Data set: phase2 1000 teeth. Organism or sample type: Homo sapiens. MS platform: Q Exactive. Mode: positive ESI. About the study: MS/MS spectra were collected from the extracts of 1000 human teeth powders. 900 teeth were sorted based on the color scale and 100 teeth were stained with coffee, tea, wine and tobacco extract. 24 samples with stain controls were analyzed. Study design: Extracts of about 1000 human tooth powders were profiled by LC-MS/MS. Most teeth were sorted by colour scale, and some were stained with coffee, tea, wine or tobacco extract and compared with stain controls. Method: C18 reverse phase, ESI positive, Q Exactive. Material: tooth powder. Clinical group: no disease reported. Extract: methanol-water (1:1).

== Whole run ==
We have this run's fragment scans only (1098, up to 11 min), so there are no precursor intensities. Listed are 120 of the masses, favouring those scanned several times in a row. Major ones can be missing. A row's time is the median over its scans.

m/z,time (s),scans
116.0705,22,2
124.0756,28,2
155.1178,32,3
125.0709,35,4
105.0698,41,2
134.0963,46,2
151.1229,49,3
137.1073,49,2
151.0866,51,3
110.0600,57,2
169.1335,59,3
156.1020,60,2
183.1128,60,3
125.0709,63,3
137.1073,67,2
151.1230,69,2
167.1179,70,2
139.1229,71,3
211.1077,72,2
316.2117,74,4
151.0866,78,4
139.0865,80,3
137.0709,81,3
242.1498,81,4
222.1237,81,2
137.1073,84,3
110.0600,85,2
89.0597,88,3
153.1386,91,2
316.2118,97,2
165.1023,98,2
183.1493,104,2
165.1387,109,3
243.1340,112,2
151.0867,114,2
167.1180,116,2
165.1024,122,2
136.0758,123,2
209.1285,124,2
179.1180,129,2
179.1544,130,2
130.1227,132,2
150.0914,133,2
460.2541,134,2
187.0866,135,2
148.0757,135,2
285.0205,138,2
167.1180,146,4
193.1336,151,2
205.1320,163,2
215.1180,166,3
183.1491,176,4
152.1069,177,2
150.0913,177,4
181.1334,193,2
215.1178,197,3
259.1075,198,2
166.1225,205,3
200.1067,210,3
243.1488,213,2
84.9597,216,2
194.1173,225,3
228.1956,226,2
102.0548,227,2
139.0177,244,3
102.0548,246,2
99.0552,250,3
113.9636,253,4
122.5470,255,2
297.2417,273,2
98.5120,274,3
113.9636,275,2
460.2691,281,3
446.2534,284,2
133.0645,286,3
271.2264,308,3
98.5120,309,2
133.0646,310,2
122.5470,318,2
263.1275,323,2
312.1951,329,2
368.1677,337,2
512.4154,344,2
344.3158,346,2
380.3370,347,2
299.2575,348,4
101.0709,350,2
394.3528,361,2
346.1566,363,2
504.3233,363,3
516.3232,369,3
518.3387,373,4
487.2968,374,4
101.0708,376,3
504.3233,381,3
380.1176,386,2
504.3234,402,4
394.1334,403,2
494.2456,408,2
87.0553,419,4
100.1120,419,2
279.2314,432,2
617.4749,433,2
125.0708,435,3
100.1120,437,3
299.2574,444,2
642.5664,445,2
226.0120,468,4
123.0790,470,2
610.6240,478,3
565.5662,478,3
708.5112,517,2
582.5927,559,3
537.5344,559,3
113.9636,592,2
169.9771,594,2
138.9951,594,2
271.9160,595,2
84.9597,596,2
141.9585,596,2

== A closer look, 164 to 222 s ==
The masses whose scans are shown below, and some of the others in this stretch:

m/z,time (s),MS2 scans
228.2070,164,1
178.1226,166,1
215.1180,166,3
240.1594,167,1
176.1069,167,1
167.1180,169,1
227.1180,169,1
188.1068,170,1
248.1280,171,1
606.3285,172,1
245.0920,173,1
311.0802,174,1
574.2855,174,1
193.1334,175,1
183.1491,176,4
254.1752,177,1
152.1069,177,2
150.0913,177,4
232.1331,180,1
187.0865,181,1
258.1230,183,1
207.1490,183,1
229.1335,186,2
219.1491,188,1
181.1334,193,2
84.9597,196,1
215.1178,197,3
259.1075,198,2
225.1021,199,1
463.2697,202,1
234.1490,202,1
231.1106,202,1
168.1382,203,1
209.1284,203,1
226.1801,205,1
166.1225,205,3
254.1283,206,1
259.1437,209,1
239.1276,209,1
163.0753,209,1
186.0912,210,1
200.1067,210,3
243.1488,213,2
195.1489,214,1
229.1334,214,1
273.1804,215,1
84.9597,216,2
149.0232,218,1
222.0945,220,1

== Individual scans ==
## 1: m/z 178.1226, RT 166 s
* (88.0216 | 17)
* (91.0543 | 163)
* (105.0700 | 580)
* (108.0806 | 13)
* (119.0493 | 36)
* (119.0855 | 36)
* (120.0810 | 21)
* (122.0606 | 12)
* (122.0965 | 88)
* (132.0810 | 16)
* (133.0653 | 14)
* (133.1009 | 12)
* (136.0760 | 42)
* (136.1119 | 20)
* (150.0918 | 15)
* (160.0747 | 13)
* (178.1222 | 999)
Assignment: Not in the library, but it fragments like C3 1 N-Acyl 2-phenylethylamine (C=CC(=O)NCCc1ccccc1) offset by +2.0157 = +H2. So [M+H]+ of C11H15NO. Reads as two more hydrogens (a reduced form). The formula is firmer than the structure.
Annotated peaks: 91.0543 C7H7+; 105.0700 C8H9+; 119.0855 C9H11+; 120.0810 C8H10N+; 122.0965 C8H12N+; 132.0810 C9H10N+; 133.0653 C9H9O+; 133.1009 C10H13+; 136.0760 C8H10NO+; 136.1119 C9H14N+; 150.0918 C9H12NO+; 178.1222 C11H16NO+ (precursor)

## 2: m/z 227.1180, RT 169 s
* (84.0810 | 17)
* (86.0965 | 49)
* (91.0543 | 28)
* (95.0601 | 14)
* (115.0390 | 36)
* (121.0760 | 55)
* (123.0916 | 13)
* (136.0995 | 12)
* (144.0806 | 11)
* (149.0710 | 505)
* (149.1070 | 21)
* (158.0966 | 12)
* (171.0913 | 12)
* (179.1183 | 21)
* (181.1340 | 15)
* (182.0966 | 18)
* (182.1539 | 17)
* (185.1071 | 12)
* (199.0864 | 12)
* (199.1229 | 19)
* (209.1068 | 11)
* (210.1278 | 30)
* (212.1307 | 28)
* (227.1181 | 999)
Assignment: Ion formula probably C14H15N2O+.
Annotated peaks: 91.0543 C7H7+; 121.0760 C7H9N2+; 149.0710 C8H9N2O+; 227.1181 C14H15N2O+ (precursor)

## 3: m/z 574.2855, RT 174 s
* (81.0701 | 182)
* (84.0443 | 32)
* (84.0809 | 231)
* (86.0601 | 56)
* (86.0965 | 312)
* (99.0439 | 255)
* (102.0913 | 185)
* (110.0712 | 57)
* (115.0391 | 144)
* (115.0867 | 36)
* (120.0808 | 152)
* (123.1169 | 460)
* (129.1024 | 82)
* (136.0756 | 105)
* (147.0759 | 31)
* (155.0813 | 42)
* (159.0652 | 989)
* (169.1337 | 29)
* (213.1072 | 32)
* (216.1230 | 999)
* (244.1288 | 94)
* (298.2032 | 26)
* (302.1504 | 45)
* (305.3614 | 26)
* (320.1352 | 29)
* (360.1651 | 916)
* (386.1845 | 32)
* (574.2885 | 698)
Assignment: Ion formula probably C27H44NO12+.
Annotated peaks: 81.0701 C6H9+; 84.0809 C5H10N+; 86.0601 C4H8NO+; 86.0965 C5H12N+; 99.0439 C5H7O2+; 102.0913 C5H12NO+; 115.0391 C5H7O3+; 120.0808 C8H10N+; 123.1169 C9H15+; 136.0756 C8H10NO+; 159.0652 C7H11O4+; 216.1230 C10H18NO4+; 360.1651 C16H26NO8+; 574.2885 C27H44NO12+ (precursor)

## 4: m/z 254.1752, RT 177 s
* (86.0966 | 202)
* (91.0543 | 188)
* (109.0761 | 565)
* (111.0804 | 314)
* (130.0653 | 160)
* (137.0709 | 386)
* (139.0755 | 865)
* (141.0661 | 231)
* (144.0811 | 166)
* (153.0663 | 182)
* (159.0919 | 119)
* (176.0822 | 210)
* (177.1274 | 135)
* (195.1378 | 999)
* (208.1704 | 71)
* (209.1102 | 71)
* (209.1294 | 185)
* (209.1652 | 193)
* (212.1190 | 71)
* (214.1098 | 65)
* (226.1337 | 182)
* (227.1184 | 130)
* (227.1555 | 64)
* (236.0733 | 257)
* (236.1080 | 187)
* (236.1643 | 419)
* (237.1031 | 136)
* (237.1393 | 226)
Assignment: Precursor loses H2O to 236.1643. Fragments with one fitting formula: 111.0804 C7H11O+, 91.0543 C7H7+, 86.0966 C5H12N+. Often a marker: 91.0543 (benzyl or tropylium), 86.0966 (leucine or isoleucine immonium); isomers are possible.

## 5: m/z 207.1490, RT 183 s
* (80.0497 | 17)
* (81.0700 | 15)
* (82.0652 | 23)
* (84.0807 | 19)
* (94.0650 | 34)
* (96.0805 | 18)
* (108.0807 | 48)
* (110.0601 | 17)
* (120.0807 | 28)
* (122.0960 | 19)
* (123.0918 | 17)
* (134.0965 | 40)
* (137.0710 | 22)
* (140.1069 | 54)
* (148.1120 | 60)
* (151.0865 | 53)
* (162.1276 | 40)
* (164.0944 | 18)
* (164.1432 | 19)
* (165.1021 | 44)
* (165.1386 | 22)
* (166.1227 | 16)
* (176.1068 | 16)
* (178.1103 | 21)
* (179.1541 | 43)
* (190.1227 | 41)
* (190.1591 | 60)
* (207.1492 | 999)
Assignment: C12H19N2O+; most likely C12H18N2O as [M+H]+. No structure assigned.
Annotated peaks: 80.0497 C5H6N+; 81.0700 C6H9+; 82.0652 C5H8N+; 84.0807 C5H10N+; 94.0650 C6H8N+; 96.0805 C6H10N+; 108.0807 C7H10N+; 110.0601 C6H8NO+; 120.0807 C8H10N+; 122.0960 C8H12N+; 123.0918 C7H11N2+; 134.0965 C9H12N+; 137.0710 C7H9N2O+; 140.1069 C8H14NO+; 148.1120 C10H14N+; 151.0865 C8H11N2O+; 162.1276 C11H16N+; 164.0944 C9H12N2O+•; 164.1432 C11H18N+; 165.1021 C9H13N2O+; 165.1386 C10H17N2+; 166.1227 C10H16NO+; 176.1068 C11H14NO+; 178.1103 C10H14N2O+•; 179.1541 C11H19N2+; 190.1227 C12H16NO+; 207.1492 C12H19N2O+ (precursor)

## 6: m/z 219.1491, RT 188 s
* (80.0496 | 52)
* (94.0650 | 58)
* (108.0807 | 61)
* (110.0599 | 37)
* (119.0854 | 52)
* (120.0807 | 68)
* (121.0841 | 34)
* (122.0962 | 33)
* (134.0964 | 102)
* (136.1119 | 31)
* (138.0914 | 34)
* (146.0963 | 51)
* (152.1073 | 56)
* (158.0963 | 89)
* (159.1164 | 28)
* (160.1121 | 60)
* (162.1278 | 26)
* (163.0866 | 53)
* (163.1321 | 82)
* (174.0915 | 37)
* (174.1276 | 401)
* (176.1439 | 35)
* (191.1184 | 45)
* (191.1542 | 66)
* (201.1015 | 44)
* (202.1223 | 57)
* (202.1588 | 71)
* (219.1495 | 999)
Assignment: C13H19N2O+; most likely C13H18N2O as [M+H]+. No structure assigned.
Annotated peaks: 80.0496 C5H6N+; 94.0650 C6H8N+; 108.0807 C7H10N+; 110.0599 C6H8NO+; 119.0854 C9H11+; 120.0807 C8H10N+; 122.0962 C8H12N+; 134.0964 C9H12N+; 136.1119 C9H14N+; 138.0914 C8H12NO+; 146.0963 C10H12N+; 152.1073 C9H14NO+; 158.0963 C11H12N+; 159.1164 C12H15+; 160.1121 C11H14N+; 162.1278 C11H16N+; 163.0866 C9H11N2O+; 174.0915 C11H12NO+; 174.1276 C12H16N+; 176.1439 C12H18N+; 191.1184 C11H15N2O+; 191.1542 C12H19N2+; 202.1223 C13H16NO+; 219.1495 C13H19N2O+ (precursor)

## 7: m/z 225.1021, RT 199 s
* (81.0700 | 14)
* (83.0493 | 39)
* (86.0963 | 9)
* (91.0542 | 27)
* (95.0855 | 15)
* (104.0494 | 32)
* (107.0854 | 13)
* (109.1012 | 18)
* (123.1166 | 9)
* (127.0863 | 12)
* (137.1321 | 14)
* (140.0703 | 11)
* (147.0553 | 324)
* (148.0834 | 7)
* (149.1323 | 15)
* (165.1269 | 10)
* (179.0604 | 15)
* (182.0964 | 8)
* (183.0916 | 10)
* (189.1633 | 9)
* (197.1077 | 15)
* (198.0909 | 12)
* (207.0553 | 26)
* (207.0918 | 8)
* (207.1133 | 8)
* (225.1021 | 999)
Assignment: Ion formula probably C14H13N2O+.
Annotated peaks: 81.0700 C6H9+; 83.0493 C5H7O+; 91.0542 C7H7+; 104.0494 C7H6N+; 147.0553 C8H7N2O+; 179.0604 C12H7N2+; 197.1077 C13H13N2+; 225.1021 C14H13N2O+ (precursor)

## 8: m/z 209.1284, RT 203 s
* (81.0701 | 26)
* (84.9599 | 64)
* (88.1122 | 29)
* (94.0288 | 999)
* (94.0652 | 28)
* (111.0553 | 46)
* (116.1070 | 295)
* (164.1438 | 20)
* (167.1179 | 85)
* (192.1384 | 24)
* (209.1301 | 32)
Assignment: Composition C11H17N2O2+; not identified further.
Annotated peaks: 94.0288 C5H4NO+; 111.0553 C5H7N2O+; 116.1070 C6H14NO+; 167.1179 C9H15N2O+; 209.1301 C11H17N2O2+ (precursor)

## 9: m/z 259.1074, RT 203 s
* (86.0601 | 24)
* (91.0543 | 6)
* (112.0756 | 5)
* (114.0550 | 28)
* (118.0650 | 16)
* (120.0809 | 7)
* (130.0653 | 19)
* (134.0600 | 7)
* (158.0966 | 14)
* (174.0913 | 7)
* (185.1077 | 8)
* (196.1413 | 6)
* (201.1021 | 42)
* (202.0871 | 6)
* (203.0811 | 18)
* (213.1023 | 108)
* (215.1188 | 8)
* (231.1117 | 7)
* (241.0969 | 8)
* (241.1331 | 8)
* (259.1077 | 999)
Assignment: Composition C14H15N2O3+; not identified further.
Annotated peaks: 86.0601 C4H8NO+; 91.0543 C7H7+; 112.0756 C6H10NO+; 114.0550 C5H8NO2+; 118.0650 C8H8N+; 120.0809 C8H10N+; 130.0653 C9H8N+; 134.0600 C8H8NO+; 158.0966 C11H12N+; 174.0913 C11H12NO+; 185.1077 C12H13N2+; 201.1021 C12H13N2O+; 202.0871 C12H12NO2+; 203.0811 C11H11N2O2+; 213.1023 C13H13N2O+; 215.1188 C13H15N2O+; 241.0969 C14H13N2O2+; 259.1077 C14H15N2O3+ (precursor)

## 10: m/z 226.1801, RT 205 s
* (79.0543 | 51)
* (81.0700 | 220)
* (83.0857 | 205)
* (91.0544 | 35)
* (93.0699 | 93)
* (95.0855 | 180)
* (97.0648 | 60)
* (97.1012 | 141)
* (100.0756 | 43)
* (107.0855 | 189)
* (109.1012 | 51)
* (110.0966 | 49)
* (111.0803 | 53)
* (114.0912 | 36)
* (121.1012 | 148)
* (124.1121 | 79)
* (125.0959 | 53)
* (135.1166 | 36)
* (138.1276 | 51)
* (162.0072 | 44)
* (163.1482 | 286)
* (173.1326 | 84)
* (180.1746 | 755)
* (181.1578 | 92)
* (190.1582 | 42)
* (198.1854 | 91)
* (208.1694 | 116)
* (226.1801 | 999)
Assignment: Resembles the [M+H-H2O]+ spectrum of Brassylic acid (O=C(O)CCCCCCCCCCCC(=O)O, m/z 227.1642); the precursor differs by +HN -O. Ion formula C13H24NO2+. The scaffold is a hypothesis.
Annotated peaks: 79.0543 C6H7+; 81.0700 C6H9+; 83.0857 C6H11+; 91.0544 C7H7+; 93.0699 C7H9+; 95.0855 C7H11+; 97.0648 C6H9O+; 97.1012 C7H13+; 100.0756 C5H10NO+; 107.0855 C8H11+; 109.1012 C8H13+; 110.0966 C7H12N+; 111.0803 C7H11O+; 114.0912 C6H12NO+; 121.1012 C9H13+; 124.1121 C8H14N+; 125.0959 C8H13O+; 135.1166 C10H15+; 138.1276 C9H16N+; 163.1482 C12H19+; 173.1326 C13H17+; 180.1746 C12H22N+; 181.1578 C12H21O+; 190.1582 C13H20N+; 208.1694 C13H22NO+; 226.1801 C13H24NO2+ (precursor)

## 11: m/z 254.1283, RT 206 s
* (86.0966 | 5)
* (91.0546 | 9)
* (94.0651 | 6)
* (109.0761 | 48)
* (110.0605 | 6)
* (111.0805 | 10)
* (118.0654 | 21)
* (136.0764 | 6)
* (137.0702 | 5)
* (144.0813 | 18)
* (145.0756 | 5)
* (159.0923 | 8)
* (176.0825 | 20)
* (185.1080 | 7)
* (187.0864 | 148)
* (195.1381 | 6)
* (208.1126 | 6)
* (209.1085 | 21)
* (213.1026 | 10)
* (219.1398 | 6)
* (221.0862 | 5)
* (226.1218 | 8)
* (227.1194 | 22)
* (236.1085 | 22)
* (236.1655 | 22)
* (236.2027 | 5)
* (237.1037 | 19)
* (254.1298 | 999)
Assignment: C15H16N3O+; most likely C15H15N3O as [M+H]+. No structure assigned.
Annotated peaks: 91.0546 C7H7+; 109.0761 C6H9N2+; 110.0605 C6H8NO+; 118.0654 C8H8N+; 144.0813 C10H10N+; 159.0923 C10H11N2+; 176.0825 C9H10N3O+; 185.1080 C12H13N2+; 187.0864 C11H11N2O+; 213.1026 C13H13N2O+; 254.1298 C15H16N3O+ (precursor)

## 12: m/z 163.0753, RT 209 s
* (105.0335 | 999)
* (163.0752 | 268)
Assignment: Composition C10H11O2+; not identified further.
Annotated peaks: 105.0335 C7H5O+; 163.0752 C10H11O2+ (precursor)
Possible structures for C10H10O2 [M+H]+ (probability): Allyl benzoate, C=CCOC(=O)c1ccccc1: 30%; Benzoylacetone, CC(=O)CC(=O)c1ccccc1: 17%; other: 53%

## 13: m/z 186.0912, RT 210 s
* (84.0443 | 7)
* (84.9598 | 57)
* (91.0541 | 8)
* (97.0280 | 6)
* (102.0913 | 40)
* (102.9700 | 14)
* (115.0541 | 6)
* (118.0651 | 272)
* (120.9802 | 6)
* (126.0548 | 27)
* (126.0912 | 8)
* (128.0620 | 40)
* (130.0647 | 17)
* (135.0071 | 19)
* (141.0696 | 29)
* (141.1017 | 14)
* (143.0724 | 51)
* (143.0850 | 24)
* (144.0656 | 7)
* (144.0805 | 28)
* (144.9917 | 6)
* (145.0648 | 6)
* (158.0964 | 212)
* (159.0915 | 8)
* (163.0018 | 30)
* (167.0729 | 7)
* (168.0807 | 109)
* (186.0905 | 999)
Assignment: Composition C12H12NO+; not identified further.
Annotated peaks: 118.0651 C8H8N+; 128.0620 C10H8+•; 130.0647 C9H8N+; 141.0696 C11H9+; 143.0724 C10H9N+•; 143.0850 C11H11+; 144.0805 C10H10N+; 158.0964 C11H12N+; 168.0807 C12H10N+; 186.0905 C12H12NO+ (precursor)
Possible structures for C12H11NO [M+H]+ (probability): N-(2-ethynylphenyl)cyclopropanecarboxamide, C#Cc1ccccc1NC(=O)C1CC1: 16%; N-(2-ethynylphenyl)but-2-enamide, C#Cc1ccccc1NC(=O)C=CC: 9%; other: 75%

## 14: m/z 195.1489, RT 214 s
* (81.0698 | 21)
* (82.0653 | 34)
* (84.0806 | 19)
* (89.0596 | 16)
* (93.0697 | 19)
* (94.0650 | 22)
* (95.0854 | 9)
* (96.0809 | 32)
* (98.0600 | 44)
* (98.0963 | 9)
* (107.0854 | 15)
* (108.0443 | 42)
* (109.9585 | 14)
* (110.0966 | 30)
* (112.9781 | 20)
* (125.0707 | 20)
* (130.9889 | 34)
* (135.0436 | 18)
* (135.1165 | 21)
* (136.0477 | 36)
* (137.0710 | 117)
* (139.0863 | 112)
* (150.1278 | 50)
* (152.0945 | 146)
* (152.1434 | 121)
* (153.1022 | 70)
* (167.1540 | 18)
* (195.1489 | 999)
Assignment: Composition C11H19N2O+; not identified further.
Annotated peaks: 81.0698 C6H9+; 82.0653 C5H8N+; 84.0806 C5H10N+; 93.0697 C7H9+; 94.0650 C6H8N+; 95.0854 C7H11+; 96.0809 C6H10N+; 98.0600 C5H8NO+; 98.0963 C6H12N+; 107.0854 C8H11+; 108.0443 C6H6NO+; 110.0966 C7H12N+; 125.0707 C6H9N2O+; 135.1165 C10H15+; 137.0710 C7H9N2O+; 139.0863 C7H11N2O+; 150.1278 C10H16N+; 152.0945 C8H12N2O+•; 152.1434 C10H18N+; 153.1022 C8H13N2O+; 167.1540 C10H19N2+; 195.1489 C11H19N2O+ (precursor)

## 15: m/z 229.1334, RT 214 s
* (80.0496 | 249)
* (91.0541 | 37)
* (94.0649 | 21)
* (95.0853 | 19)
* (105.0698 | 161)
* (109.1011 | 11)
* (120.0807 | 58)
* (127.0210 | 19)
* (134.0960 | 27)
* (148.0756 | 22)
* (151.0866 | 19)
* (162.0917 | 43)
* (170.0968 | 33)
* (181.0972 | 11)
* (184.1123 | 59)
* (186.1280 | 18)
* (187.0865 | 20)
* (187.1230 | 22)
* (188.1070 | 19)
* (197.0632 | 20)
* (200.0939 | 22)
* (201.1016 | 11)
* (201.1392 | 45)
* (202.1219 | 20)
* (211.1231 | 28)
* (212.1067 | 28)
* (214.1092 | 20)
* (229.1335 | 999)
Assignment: Composition C14H17N2O+; not identified further.
Annotated peaks: 80.0496 C5H6N+; 91.0541 C7H7+; 94.0649 C6H8N+; 95.0853 C7H11+; 105.0698 C8H9+; 109.1011 C8H13+; 120.0807 C8H10N+; 134.0960 C9H12N+; 148.0756 C9H10NO+; 151.0866 C8H11N2O+; 162.0917 C10H12NO+; 170.0968 C12H12N+; 184.1123 C13H14N+; 186.1280 C13H16N+; 187.0865 C11H11N2O+; 187.1230 C12H15N2+; 188.1070 C12H14NO+; 201.1016 C12H13N2O+; 201.1392 C13H17N2+; 202.1219 C13H16NO+; 211.1231 C14H15N2+; 212.1067 C14H14NO+; 229.1335 C14H17N2O+ (precursor)

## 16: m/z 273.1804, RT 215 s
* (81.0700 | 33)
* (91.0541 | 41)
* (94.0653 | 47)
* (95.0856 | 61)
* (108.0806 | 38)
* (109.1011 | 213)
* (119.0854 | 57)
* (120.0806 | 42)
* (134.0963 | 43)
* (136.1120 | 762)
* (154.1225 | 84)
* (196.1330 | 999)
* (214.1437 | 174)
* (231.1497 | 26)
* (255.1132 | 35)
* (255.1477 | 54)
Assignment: C13H25N2O4+; most likely C13H21NO4 as [M+NH4]+. No structure assigned.
Annotated peaks: 91.0541 C7H7+; 94.0653 C6H8N+; 95.0856 C7H11+; 109.1011 C8H13+; 119.0854 C9H11+; 120.0806 C8H10N+; 134.0963 C9H12N+; 136.1120 C9H14N+; 154.1225 C9H16NO+; 196.1330 C11H18NO2+; 214.1437 C11H20NO3+

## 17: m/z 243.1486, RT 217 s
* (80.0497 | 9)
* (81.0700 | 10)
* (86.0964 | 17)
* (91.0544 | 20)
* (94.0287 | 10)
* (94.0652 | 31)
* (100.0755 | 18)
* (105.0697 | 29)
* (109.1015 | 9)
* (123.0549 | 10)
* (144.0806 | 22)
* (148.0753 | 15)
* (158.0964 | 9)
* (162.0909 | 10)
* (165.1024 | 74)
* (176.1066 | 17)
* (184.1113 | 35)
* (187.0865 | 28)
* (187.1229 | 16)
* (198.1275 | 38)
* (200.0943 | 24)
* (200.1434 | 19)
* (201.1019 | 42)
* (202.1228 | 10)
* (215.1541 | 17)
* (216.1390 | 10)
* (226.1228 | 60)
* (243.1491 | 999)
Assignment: Composition C15H19N2O+; not identified further.
Annotated peaks: 80.0497 C5H6N+; 81.0700 C6H9+; 86.0964 C5H12N+; 91.0544 C7H7+; 94.0287 C5H4NO+; 94.0652 C6H8N+; 100.0755 C5H10NO+; 105.0697 C8H9+; 109.1015 C8H13+; 123.0549 C6H7N2O+; 144.0806 C10H10N+; 148.0753 C9H10NO+; 158.0964 C11H12N+; 162.0909 C10H12NO+; 165.1024 C9H13N2O+; 176.1066 C11H14NO+; 184.1113 C13H14N+; 187.0865 C11H11N2O+; 187.1229 C12H15N2+; 198.1275 C14H16N+; 200.0943 C12H12N2O+•; 200.1434 C14H18N+; 201.1019 C12H13N2O+; 202.1228 C13H16NO+; 215.1541 C14H19N2+; 216.1390 C14H18NO+; 226.1228 C15H16NO+; 243.1491 C15H19N2O+ (precursor)

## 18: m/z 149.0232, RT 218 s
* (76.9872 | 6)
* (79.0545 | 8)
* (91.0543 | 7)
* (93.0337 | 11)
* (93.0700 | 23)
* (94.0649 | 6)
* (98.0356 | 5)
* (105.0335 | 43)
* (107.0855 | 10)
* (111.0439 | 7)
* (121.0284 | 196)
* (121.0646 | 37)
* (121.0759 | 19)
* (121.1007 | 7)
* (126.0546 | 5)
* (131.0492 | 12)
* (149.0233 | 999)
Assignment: Composition C8H5O3+; not identified further.
Annotated peaks: 93.0337 C6H5O+; 105.0335 C7H5O+; 121.0284 C7H5O2+; 149.0233 C8H5O3+ (precursor)

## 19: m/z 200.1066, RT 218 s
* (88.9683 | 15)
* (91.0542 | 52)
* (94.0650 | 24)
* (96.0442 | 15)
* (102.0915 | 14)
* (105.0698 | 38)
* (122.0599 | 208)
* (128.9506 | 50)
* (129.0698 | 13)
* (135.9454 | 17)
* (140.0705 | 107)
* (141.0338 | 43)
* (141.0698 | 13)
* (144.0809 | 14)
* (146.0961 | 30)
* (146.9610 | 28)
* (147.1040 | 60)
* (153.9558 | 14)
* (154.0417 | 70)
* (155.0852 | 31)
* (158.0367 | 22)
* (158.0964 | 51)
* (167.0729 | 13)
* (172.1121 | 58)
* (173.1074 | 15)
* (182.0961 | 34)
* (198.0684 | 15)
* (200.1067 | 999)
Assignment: Composition C13H14NO+; not identified further.
Annotated peaks: 91.0542 C7H7+; 94.0650 C6H8N+; 96.0442 C5H6NO+; 105.0698 C8H9+; 122.0599 C7H8NO+; 129.0698 C10H9+; 141.0698 C11H9+; 144.0809 C10H10N+; 146.0961 C10H12N+; 147.1040 C10H13N+•; 154.0417 C11H6O+•; 155.0852 C12H11+; 158.0964 C11H12N+; 172.1121 C12H14N+; 182.0961 C13H12N+; 200.1067 C13H14NO+ (precursor)

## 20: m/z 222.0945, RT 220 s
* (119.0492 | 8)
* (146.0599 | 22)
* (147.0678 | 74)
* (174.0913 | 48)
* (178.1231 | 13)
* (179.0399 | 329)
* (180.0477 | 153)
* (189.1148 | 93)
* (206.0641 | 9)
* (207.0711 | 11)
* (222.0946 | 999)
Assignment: C12H16NOS+; most likely C12H15NOS as [M+H]+. No structure assigned.
Annotated peaks: 146.0599 C9H8NO+; 147.0678 C9H9NO+•; 174.0913 C11H12NO+; 179.0399 C9H9NOS+•; 180.0477 C9H10NOS+; 189.1148 C12H15NO+•; 222.0946 C12H16NOS+ (precursor)

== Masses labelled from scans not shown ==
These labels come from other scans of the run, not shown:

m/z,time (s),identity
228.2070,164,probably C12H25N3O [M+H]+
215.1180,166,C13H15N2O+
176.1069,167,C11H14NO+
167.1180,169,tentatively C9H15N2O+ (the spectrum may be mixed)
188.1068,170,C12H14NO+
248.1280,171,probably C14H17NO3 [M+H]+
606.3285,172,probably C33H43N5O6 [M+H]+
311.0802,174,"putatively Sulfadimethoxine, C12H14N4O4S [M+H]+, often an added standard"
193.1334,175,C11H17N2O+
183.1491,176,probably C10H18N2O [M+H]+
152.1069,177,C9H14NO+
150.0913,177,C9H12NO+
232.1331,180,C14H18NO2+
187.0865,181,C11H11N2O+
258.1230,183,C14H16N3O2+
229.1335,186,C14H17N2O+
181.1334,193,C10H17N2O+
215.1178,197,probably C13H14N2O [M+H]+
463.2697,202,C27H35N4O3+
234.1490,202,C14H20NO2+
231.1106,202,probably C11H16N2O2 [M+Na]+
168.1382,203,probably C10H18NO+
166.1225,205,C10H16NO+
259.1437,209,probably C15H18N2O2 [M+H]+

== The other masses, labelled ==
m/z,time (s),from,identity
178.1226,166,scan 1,probably C11H15NO [M+H]+
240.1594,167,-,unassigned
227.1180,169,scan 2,tentatively C14H15N2O+
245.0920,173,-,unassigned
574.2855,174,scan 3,tentatively C27H44NO12+
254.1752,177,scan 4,unassigned
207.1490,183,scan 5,probably C12H18N2O [M+H]+
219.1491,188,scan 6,probably C13H18N2O [M+H]+
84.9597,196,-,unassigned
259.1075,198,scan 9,C14H15N2O3+
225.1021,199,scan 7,tentatively C14H13N2O+
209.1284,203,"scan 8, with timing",probably [M+H]+ of the molecule that gives 231.1106 (C11H16N2O2)
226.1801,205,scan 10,C13H24NO2+
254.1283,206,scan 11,probably C15H15N3O [M+H]+
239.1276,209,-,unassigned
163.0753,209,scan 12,C10H11O2+
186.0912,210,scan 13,C12H12NO+
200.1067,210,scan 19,C13H14NO+
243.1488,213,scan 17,C15H19N2O+
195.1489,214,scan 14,C11H19N2O+
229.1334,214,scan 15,C14H17N2O+
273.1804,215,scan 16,probably C13H21NO4 [M+NH4]+
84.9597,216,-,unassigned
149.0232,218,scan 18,C8H5O3+
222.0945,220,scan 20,probably C12H15NOS [M+H]+

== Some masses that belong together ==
- At 202 s, 2 masses probably come from one molecule, C11H16N2O2: 231.1106 [M+Na]+ and 209.1284 [M+H]+.